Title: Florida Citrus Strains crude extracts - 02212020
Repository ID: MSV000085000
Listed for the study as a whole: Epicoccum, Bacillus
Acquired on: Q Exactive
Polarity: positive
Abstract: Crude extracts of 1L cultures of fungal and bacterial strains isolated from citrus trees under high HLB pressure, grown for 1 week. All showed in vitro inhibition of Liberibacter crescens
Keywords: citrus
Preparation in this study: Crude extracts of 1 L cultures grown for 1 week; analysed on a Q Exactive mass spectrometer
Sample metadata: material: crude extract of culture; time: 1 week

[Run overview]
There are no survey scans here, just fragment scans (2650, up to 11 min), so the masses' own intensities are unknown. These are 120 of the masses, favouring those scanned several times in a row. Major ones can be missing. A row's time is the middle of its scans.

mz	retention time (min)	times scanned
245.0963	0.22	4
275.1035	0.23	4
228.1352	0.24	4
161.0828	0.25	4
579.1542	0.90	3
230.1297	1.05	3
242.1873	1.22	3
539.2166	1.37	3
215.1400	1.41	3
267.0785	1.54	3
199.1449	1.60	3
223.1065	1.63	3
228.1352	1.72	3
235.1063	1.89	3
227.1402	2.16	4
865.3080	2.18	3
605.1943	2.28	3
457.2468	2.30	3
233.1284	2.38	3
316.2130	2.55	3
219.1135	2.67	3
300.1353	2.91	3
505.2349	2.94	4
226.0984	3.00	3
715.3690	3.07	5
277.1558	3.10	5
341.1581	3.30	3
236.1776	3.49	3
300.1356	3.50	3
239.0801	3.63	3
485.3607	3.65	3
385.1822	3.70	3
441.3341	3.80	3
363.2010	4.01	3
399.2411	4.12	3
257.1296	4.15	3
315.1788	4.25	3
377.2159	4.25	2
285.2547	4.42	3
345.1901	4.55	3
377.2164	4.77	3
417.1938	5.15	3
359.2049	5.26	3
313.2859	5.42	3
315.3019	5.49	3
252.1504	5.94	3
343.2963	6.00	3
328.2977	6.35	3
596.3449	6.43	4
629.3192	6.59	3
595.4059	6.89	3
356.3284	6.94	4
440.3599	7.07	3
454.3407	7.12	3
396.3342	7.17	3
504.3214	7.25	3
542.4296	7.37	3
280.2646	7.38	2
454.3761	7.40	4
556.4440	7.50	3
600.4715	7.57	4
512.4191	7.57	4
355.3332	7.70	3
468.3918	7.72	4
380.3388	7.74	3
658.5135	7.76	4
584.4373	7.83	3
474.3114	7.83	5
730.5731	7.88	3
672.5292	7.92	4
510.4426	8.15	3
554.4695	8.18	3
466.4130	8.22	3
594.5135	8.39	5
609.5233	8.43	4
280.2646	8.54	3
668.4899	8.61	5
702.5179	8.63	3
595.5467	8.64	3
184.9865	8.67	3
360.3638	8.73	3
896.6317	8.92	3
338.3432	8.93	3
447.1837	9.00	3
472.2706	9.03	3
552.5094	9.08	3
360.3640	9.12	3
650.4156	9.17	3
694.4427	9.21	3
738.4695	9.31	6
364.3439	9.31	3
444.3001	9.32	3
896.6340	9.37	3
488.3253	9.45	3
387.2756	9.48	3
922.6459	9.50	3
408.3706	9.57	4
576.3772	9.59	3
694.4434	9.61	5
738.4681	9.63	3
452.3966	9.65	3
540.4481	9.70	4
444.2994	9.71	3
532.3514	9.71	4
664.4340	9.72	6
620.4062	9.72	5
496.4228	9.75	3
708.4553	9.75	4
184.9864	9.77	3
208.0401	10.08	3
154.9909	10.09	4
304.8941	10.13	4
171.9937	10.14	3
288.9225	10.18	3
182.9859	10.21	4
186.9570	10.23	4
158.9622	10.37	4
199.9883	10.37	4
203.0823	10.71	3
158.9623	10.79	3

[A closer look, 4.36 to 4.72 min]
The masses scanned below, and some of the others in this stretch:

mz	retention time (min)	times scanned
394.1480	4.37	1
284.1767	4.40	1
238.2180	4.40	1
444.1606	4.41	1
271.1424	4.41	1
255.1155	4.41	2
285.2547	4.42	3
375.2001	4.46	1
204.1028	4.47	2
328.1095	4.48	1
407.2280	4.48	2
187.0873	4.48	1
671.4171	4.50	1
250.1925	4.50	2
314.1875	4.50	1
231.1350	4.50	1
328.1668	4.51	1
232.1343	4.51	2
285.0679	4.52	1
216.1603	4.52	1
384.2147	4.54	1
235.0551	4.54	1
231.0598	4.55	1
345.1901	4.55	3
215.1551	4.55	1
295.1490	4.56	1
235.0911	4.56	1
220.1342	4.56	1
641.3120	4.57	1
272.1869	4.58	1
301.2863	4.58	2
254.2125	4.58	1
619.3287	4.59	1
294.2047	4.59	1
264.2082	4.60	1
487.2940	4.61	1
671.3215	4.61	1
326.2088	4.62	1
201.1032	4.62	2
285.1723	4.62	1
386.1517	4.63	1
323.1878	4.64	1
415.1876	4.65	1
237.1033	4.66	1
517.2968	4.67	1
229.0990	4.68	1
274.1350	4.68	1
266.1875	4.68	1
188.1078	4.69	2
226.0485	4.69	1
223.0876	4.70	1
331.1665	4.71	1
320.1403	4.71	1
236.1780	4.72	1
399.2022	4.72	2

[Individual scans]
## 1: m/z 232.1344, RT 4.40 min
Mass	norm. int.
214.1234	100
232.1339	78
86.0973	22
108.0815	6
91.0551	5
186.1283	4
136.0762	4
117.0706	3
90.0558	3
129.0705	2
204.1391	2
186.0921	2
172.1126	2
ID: The ion is C14H18NO2+. (p = 0.99).
Assigned peaks:
- 86.0973 C5H12N+
- 91.0551 C7H7+
- 108.0815 C7H10N+
- 186.1283 C13H16N+ (CH2O2 lost)
- 214.1234 C14H16NO+ (H2O lost)
- 232.1339 C14H18NO2+ precursor

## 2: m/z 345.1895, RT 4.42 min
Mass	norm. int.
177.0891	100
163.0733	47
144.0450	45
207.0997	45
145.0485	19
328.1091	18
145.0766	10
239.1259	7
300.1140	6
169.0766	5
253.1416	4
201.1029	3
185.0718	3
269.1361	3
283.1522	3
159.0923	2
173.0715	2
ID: Tentative composition C13H25N6O5+. Another ion of the same compound would help confirm this. (p = 0.80).
Assigned peaks:
- 144.0450 C9H6NO+
- 145.0766 C9H9N2+
- 163.0733 C6H7N6+
- 169.0766 C11H9N2+
- 177.0891 C7H9N6+
- 239.1259 C9H15N6O2+

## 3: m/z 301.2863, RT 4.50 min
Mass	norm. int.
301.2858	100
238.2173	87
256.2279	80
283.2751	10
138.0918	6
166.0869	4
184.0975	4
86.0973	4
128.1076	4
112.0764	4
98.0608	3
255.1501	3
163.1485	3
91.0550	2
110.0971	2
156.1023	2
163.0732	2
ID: C17H37N2O2+; most likely C17H36N2O2 as [M+H]+. No structure assigned. (p = 0.85).
Assigned peaks:
- 86.0973 C5H12N+
- 112.0764 C6H10NO+
- 128.1076 C7H14NO+
- 138.0918 C8H12NO+
- 238.2173 C15H28NO+
- 256.2279 C15H30NO2+ (C2H7N lost)
- 283.2751 C17H35N2O+ (H2O lost)
- 301.2858 C17H37N2O2+ precursor

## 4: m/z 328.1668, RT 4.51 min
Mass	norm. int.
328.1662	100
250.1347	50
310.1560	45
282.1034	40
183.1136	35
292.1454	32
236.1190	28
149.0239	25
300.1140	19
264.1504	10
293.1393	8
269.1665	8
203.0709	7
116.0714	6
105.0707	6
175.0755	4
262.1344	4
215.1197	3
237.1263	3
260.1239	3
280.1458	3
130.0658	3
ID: Tentative composition C18H22N3O3+. (p = 0.60).
Assigned peaks:
- 105.0707 C8H9+
- 116.0714 C5H10NO2+
- 130.0658 C9H8N+
- 149.0239 C8H5O3+
- 175.0755 C11H11O2+
- 183.1136 C9H15N2O2+
- 203.0709 C12H11O3+
- 215.1197 C13H15N2O+
- 236.1190 C15H14N3+ (C3H8O3 lost)
- 250.1347 C16H16N3+ (C2H6O3 lost)
- 262.1344 C17H16N3+
- 264.1504 C17H18N3+ (CH2O2 + H2O lost)
- 269.1665 C17H21N2O+ (CHNO2 lost)
- 280.1458 C17H18N3O+ (CH4O2 lost)
- 292.1454 C18H18N3O+ (2 H2O lost)
- 310.1560 C18H20N3O2+ (H2O lost)
- 328.1662 C18H22N3O3+ precursor

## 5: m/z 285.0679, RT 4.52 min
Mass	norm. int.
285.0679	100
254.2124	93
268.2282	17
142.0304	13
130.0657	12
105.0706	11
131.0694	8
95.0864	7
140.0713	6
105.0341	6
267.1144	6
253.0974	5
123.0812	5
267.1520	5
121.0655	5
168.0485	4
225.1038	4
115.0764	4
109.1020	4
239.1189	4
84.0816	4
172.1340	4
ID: By mass alone: 140.0713 C7H10NO2+, 130.0657 C9H8N+, 105.0706 C8H9+. No confident formula. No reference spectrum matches.

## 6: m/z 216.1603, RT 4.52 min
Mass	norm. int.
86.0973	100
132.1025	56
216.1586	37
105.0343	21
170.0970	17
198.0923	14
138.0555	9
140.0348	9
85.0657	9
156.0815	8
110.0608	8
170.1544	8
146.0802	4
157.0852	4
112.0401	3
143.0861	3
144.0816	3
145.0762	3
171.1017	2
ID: C11H22NO3+; most likely C11H21NO3 as [M+H]+. No structure assigned. (p = 0.93). Class: Carboxylic acids and derivatives.
Assigned peaks:
- 85.0657 C5H9O+
- 86.0973 C5H12N+
- 105.0343 C7H5O+
- 110.0608 C6H8NO+
- 132.1025 C6H14NO2+ (C5H8O lost)
- 170.1544 C10H20NO+ (CH2O2 lost)
- 216.1586 C11H22NO3+ precursor
Structure candidates for C11H21NO3 [M+H]+, most likely first:
- 4-methyl-2-(3-methylbutanoylamino)pentanoic acid, CC(C)CC(=O)NC(CC(C)C)C(=O)O (in silico) (0.05)
- 4-methyl-2-(2-methylbutanoylamino)pentanoic acid, CCC(C)C(=O)NC(CC(C)C)C(=O)O (0.05)
- other (0.90)

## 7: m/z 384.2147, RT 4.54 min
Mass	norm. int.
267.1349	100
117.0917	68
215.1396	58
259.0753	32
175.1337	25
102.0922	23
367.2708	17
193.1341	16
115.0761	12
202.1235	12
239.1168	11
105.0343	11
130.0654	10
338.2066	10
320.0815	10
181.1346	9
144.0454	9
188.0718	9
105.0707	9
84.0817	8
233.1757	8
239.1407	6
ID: Tentative composition C18H30N3O6+. (p = 0.58).
Assigned peaks:
- 84.0817 C5H10N+
- 102.0922 C5H12NO+
- 105.0343 C7H5O+
- 105.0707 C8H9+
- 115.0761 C6H11O2+
- 117.0917 C6H13O2+
- 130.0654 C9H8N+
- 144.0454 C9H6NO+
- 175.1337 C9H19O3+
- 181.1346 C10H17N2O+
- 188.0718 C11H10NO2+
- 193.1341 C11H17N2O+
- 202.1235 C13H16NO+
- 215.1396 C10H19N2O3+
- 233.1757 C12H25O4+
- 239.1168 C12H17NO4+•
- 239.1407 C12H19N2O3+
- 267.1349 C13H19N2O4+

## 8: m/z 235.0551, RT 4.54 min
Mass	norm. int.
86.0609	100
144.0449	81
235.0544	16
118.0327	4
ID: Ranked ion formulas (unconfirmed): C11H11N2O2S+, score 0.56. Top candidate: [M+H]+ of C11H10N2O2S. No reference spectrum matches.

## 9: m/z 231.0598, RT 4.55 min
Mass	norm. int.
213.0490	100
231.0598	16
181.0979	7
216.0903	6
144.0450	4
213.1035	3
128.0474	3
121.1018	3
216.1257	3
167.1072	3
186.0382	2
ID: C12H11N2OS+; most likely C12H10N2OS as [M+H]+. No structure assigned. (p = 0.81).
Assigned peaks:
- 144.0450 C9H6NO+ (C3H5NS lost)
- 213.0490 C12H9N2S+ (H2O lost)
- 231.0598 C12H11N2OS+ precursor

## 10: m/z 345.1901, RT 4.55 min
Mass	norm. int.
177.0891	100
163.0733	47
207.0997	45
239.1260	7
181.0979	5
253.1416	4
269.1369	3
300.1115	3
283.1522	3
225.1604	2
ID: Tentative composition C13H25N6O5+. Another ion of the same compound would help confirm this. (p = 0.63).
Assigned peaks:
- 163.0733 C6H7N6+
- 177.0891 C7H9N6+
- 181.0979 C9H13N2O2+
- 239.1260 C9H15N6O2+

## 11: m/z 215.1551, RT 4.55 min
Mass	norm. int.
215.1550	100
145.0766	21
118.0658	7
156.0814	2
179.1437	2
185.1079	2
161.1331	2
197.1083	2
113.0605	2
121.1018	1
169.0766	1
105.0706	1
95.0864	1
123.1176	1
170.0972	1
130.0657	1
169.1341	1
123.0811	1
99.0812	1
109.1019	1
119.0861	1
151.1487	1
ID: C14H19N2+; most likely C14H18N2 as [M+H]+. No structure assigned. (p = 0.84).
Assigned peaks:
- 95.0864 C7H11+
- 105.0706 C8H9+
- 118.0658 C8H8N+ (C6H11N lost)
- 121.1018 C9H13+ (C5H6N2 lost)
- 123.1176 C9H15+ (C5H4N2 lost)
- 130.0657 C9H8N+ (C5H11N lost)
- 145.0766 C9H9N2+ (C5H10 lost)
- 156.0814 C11H10N+ (C3H9N lost)
- 161.1331 C12H17+ (C2H2N2 lost)
- 170.0972 C12H12N+ (C2H7N lost)
- 185.1079 C12H13N2+ (C2H6 lost)
- 215.1550 C14H19N2+ precursor

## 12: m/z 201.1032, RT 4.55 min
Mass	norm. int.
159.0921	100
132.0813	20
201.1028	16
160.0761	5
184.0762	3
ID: The ion is C12H13N2O+. (p = 0.99).
Assigned peaks:
- 132.0813 C9H10N+ (C3H3NO lost)
- 159.0921 C10H11N2+ (C2H2O lost)
- 160.0761 C10H10NO+ (C2H3N lost)
- 201.1028 C12H13N2O+ precursor

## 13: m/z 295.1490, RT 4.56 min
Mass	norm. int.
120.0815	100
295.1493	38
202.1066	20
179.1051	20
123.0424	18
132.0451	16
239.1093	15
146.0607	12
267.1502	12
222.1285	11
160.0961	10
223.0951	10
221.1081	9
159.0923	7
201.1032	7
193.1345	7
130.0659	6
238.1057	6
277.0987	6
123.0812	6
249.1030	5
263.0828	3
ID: By mass alone: 159.0923 C10H11N2+, 130.0659 C9H8N+, 123.0812 C8H11O+, 120.0815 C8H10N+. Possible markers: 120.0815 (phenylalanine immonium). No confident formula. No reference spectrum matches.

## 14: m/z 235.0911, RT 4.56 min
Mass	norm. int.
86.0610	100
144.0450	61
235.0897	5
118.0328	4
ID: Ion C12H15N2OS+; neutral C12H14N2OS, RDBE 7; structure open.
Assigned peaks:
- 86.0610 C4H8NO+
- 144.0450 C9H6NO+ (C3H9NS lost)
- 235.0897 C12H15N2OS+ precursor

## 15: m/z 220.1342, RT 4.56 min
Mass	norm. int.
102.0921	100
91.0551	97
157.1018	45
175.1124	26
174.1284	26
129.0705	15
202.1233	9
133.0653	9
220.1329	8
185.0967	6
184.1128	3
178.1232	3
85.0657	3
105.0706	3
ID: The ion is C13H18NO2+. (p = 1.00).
Assigned peaks:
- 91.0551 C7H7+
- 102.0921 C5H12NO+
- 129.0705 C10H9+ (C3H9NO2 lost)
- 133.0653 C9H9O+ (C4H9NO lost)
- 157.1018 C12H13+ (CH5NO2 lost)
- 174.1284 C12H16N+ (CH2O2 lost)
- 175.1124 C12H15O+ (CH3NO lost)
- 185.0967 C13H13O+ (H2O + NH3 lost)
- 202.1233 C13H16NO+ (H2O lost)
- 220.1329 C13H18NO2+ precursor

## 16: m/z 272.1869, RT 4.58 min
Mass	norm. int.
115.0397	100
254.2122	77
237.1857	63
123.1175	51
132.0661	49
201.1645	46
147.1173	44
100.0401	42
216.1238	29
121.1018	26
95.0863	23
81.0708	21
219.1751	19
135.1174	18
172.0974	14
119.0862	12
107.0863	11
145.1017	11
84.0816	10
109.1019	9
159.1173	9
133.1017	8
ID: Tentative composition C14H26NO4+. (p = 0.89).
Assigned peaks:
- 81.0708 C6H9+
- 84.0816 C5H10N+
- 95.0863 C7H11+
- 100.0401 C4H6NO2+
- 107.0863 C8H11+
- 109.1019 C8H13+
- 115.0397 C5H7O3+
- 119.0862 C9H11+
- 121.1018 C9H13+
- 123.1175 C9H15+
- 132.0661 C5H10NO3+
- 133.1017 C10H13+
- 135.1174 C10H15+
- 145.1017 C11H13+
- 147.1173 C11H15+
- 159.1173 C12H15+
- 172.0974 C8H14NO3+
- 216.1238 C10H18NO4+ (C4H8 lost)

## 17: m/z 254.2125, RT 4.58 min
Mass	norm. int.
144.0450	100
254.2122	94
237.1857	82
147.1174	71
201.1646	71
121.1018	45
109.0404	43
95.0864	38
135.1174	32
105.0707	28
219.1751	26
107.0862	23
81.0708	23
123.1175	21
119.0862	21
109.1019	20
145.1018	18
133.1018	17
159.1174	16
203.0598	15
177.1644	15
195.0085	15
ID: The ion is C15H28NO2+. (p = 1.00).
Assigned peaks:
- 81.0708 C6H9+
- 95.0864 C7H11+
- 105.0707 C8H9+
- 107.0862 C8H11+
- 109.1019 C8H13+
- 119.0862 C9H11+
- 121.1018 C9H13+
- 123.1175 C9H15+
- 133.1018 C10H13+
- 135.1174 C10H15+
- 159.1174 C12H15+
- 177.1644 C13H21+ (C2H7NO2 lost)
- 201.1646 C15H21+ (2 H2O + NH3 lost)
- 219.1751 C15H23O+ (H2O + NH3 lost)
- 237.1857 C15H25O2+ (NH3 lost)
- 254.2122 C15H28NO2+ precursor

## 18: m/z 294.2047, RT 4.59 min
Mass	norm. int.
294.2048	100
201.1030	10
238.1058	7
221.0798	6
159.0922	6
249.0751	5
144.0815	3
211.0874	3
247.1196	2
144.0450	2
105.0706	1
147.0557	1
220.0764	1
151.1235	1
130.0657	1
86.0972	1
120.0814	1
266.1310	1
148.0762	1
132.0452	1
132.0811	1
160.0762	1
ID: The ion is C15H29NNaO3+. Another ion of the same compound would help confirm this.

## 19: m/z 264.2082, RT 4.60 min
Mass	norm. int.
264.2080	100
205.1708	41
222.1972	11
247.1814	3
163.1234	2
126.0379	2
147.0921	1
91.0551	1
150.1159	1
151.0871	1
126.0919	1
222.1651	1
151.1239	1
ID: C15H26N3O+; most likely C15H25N3O as [M+H]+. No structure assigned. (p = 0.84).
Assigned peaks:
- 163.1234 C10H15N2+
- 205.1708 C13H21N2+ (C2H5NO lost)
- 222.1972 C13H24N3+ (C2H2O lost)
- 247.1814 C15H23N2O+ (NH3 lost)
- 264.2080 C15H26N3O+ precursor

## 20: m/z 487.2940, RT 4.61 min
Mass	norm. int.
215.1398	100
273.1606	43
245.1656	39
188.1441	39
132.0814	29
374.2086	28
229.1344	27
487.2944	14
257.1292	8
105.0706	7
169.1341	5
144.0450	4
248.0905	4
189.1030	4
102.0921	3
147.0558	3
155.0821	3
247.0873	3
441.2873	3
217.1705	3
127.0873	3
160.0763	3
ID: C26H39N4O5+; most likely C26H38N4O5 as [M+H]+. No structure assigned. (p = 0.78).
Assigned peaks:
- 105.0706 C8H9+
- 132.0814 C9H10N+
- 144.0450 C9H6NO+
- 169.1341 C9H17N2O+
- 188.1441 C13H18N+
- 215.1398 C10H19N2O3+
- 229.1344 C14H17N2O+
- 245.1656 C15H21N2O+
- 257.1292 C15H17N2O2+
- 273.1606 C16H21N2O2+
- 374.2086 C20H28N3O4+
- 487.2944 C26H39N4O5+ precursor

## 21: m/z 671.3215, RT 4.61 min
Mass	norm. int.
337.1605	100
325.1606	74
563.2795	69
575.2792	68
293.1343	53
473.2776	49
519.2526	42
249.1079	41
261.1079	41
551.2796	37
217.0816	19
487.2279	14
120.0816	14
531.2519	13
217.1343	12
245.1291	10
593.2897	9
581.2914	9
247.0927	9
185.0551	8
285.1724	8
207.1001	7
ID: By mass alone: 120.0816 C8H10N+. No confident formula. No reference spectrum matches.

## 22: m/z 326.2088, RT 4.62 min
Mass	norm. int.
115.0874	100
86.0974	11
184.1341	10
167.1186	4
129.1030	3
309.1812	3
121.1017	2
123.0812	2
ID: C16H28N3O4+; most likely C16H27N3O4 as [M+H]+. No structure assigned. (p = 0.86). Class: Carboxylic acids and derivatives.
Assigned peaks:
- 86.0974 C5H12N+
- 115.0874 C5H11N2O+
- 184.1341 C10H18NO2+

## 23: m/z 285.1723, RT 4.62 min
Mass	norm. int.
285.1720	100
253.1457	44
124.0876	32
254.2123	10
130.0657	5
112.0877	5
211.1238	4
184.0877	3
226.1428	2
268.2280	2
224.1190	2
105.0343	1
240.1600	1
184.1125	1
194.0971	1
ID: C16H21N4O+; most likely C16H20N4O as [M+H]+. No structure assigned. (p = 0.81).
Assigned peaks:
- 112.0877 C5H10N3+
- 124.0876 C6H10N3+
- 130.0657 C9H8N+
- 184.0877 C11H10N3+
- 211.1238 C14H15N2+ (C2H6N2O lost)
- 253.1457 C15H17N4+ (CH4O lost)
- 285.1720 C16H21N4O+ precursor

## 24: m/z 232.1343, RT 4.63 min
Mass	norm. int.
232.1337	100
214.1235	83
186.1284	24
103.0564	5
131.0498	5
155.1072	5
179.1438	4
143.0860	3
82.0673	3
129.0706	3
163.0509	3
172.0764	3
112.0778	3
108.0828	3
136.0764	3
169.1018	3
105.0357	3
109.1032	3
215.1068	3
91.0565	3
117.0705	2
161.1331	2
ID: The ion is C14H18NO2+. (p = 0.99).
Assigned peaks:
- 131.0498 C9H7O+
- 143.0860 C11H11+ (C3H7NO2 lost)
- 155.1072 C9H15O2+ (C5H3N lost)
- 186.1284 C13H16N+ (CH2O2 lost)
- 214.1235 C14H16NO+ (H2O lost)
- 232.1337 C14H18NO2+ precursor

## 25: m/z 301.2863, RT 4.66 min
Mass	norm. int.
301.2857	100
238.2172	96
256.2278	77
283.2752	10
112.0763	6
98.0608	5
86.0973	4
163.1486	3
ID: C17H37N2O2+; most likely C17H36N2O2 as [M+H]+. No structure assigned. (p = 0.87).
Assigned peaks:
- 98.0608 C5H8NO+
- 112.0763 C6H10NO+
- 238.2172 C15H28NO+
- 256.2278 C15H30NO2+ (C2H7N lost)
- 283.2752 C17H35N2O+ (H2O lost)
- 301.2857 C17H37N2O2+ precursor

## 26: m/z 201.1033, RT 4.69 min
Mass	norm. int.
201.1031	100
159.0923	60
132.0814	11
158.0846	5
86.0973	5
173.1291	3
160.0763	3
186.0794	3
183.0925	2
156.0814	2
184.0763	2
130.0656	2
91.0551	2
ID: The ion is C12H13N2O+. (p = 0.99).
Assigned peaks:
- 132.0814 C9H10N+ (C3H3NO lost)
- 159.0923 C10H11N2+ (C2H2O lost)
- 160.0763 C10H10NO+ (C2H3N lost)
- 201.1031 C12H13N2O+ precursor

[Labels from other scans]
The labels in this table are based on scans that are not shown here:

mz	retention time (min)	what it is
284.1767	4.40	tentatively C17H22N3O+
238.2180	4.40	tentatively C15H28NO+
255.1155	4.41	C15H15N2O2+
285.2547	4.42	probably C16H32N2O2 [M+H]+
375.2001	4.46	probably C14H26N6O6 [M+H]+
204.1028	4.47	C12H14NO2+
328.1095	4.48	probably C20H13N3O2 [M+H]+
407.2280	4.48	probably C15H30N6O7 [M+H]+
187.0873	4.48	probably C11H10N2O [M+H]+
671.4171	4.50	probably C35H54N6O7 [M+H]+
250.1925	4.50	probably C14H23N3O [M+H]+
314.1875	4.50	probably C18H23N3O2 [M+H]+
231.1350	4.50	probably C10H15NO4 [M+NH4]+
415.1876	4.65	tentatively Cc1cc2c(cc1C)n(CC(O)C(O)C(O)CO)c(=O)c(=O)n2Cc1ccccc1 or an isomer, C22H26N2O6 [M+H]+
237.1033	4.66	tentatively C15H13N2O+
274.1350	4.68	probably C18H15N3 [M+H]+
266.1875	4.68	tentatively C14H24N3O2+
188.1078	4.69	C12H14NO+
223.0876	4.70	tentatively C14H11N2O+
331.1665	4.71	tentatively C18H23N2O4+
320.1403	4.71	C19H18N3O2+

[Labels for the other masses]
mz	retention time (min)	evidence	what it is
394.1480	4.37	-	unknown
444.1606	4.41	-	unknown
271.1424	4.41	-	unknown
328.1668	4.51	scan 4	tentatively C18H22N3O3+
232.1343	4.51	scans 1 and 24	C14H18NO2+
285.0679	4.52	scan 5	unknown
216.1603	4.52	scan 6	probably C11H21NO3 [M+H]+
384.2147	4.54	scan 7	tentatively C18H30N3O6+
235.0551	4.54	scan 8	unknown
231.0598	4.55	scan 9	probably C12H10N2OS [M+H]+
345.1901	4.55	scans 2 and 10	tentatively C13H25N6O5+
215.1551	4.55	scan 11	probably C14H18N2 [M+H]+
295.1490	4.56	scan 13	unknown
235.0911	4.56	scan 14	C12H15N2OS+
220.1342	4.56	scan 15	C13H18NO2+
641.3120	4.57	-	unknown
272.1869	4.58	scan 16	tentatively C14H26NO4+
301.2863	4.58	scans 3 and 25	probably C17H36N2O2 [M+H]+
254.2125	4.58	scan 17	C15H28NO2+
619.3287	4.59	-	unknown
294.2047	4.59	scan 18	probably C15H29NNaO3+
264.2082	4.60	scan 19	probably C15H25N3O [M+H]+
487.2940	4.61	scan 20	probably C26H38N4O5 [M+H]+
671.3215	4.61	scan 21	unknown
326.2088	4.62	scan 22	probably C16H27N3O4 [M+H]+
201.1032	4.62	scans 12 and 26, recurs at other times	C12H13N2O+ (perhaps background, or a peak's tail)
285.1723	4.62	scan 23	probably C16H20N4O [M+H]+
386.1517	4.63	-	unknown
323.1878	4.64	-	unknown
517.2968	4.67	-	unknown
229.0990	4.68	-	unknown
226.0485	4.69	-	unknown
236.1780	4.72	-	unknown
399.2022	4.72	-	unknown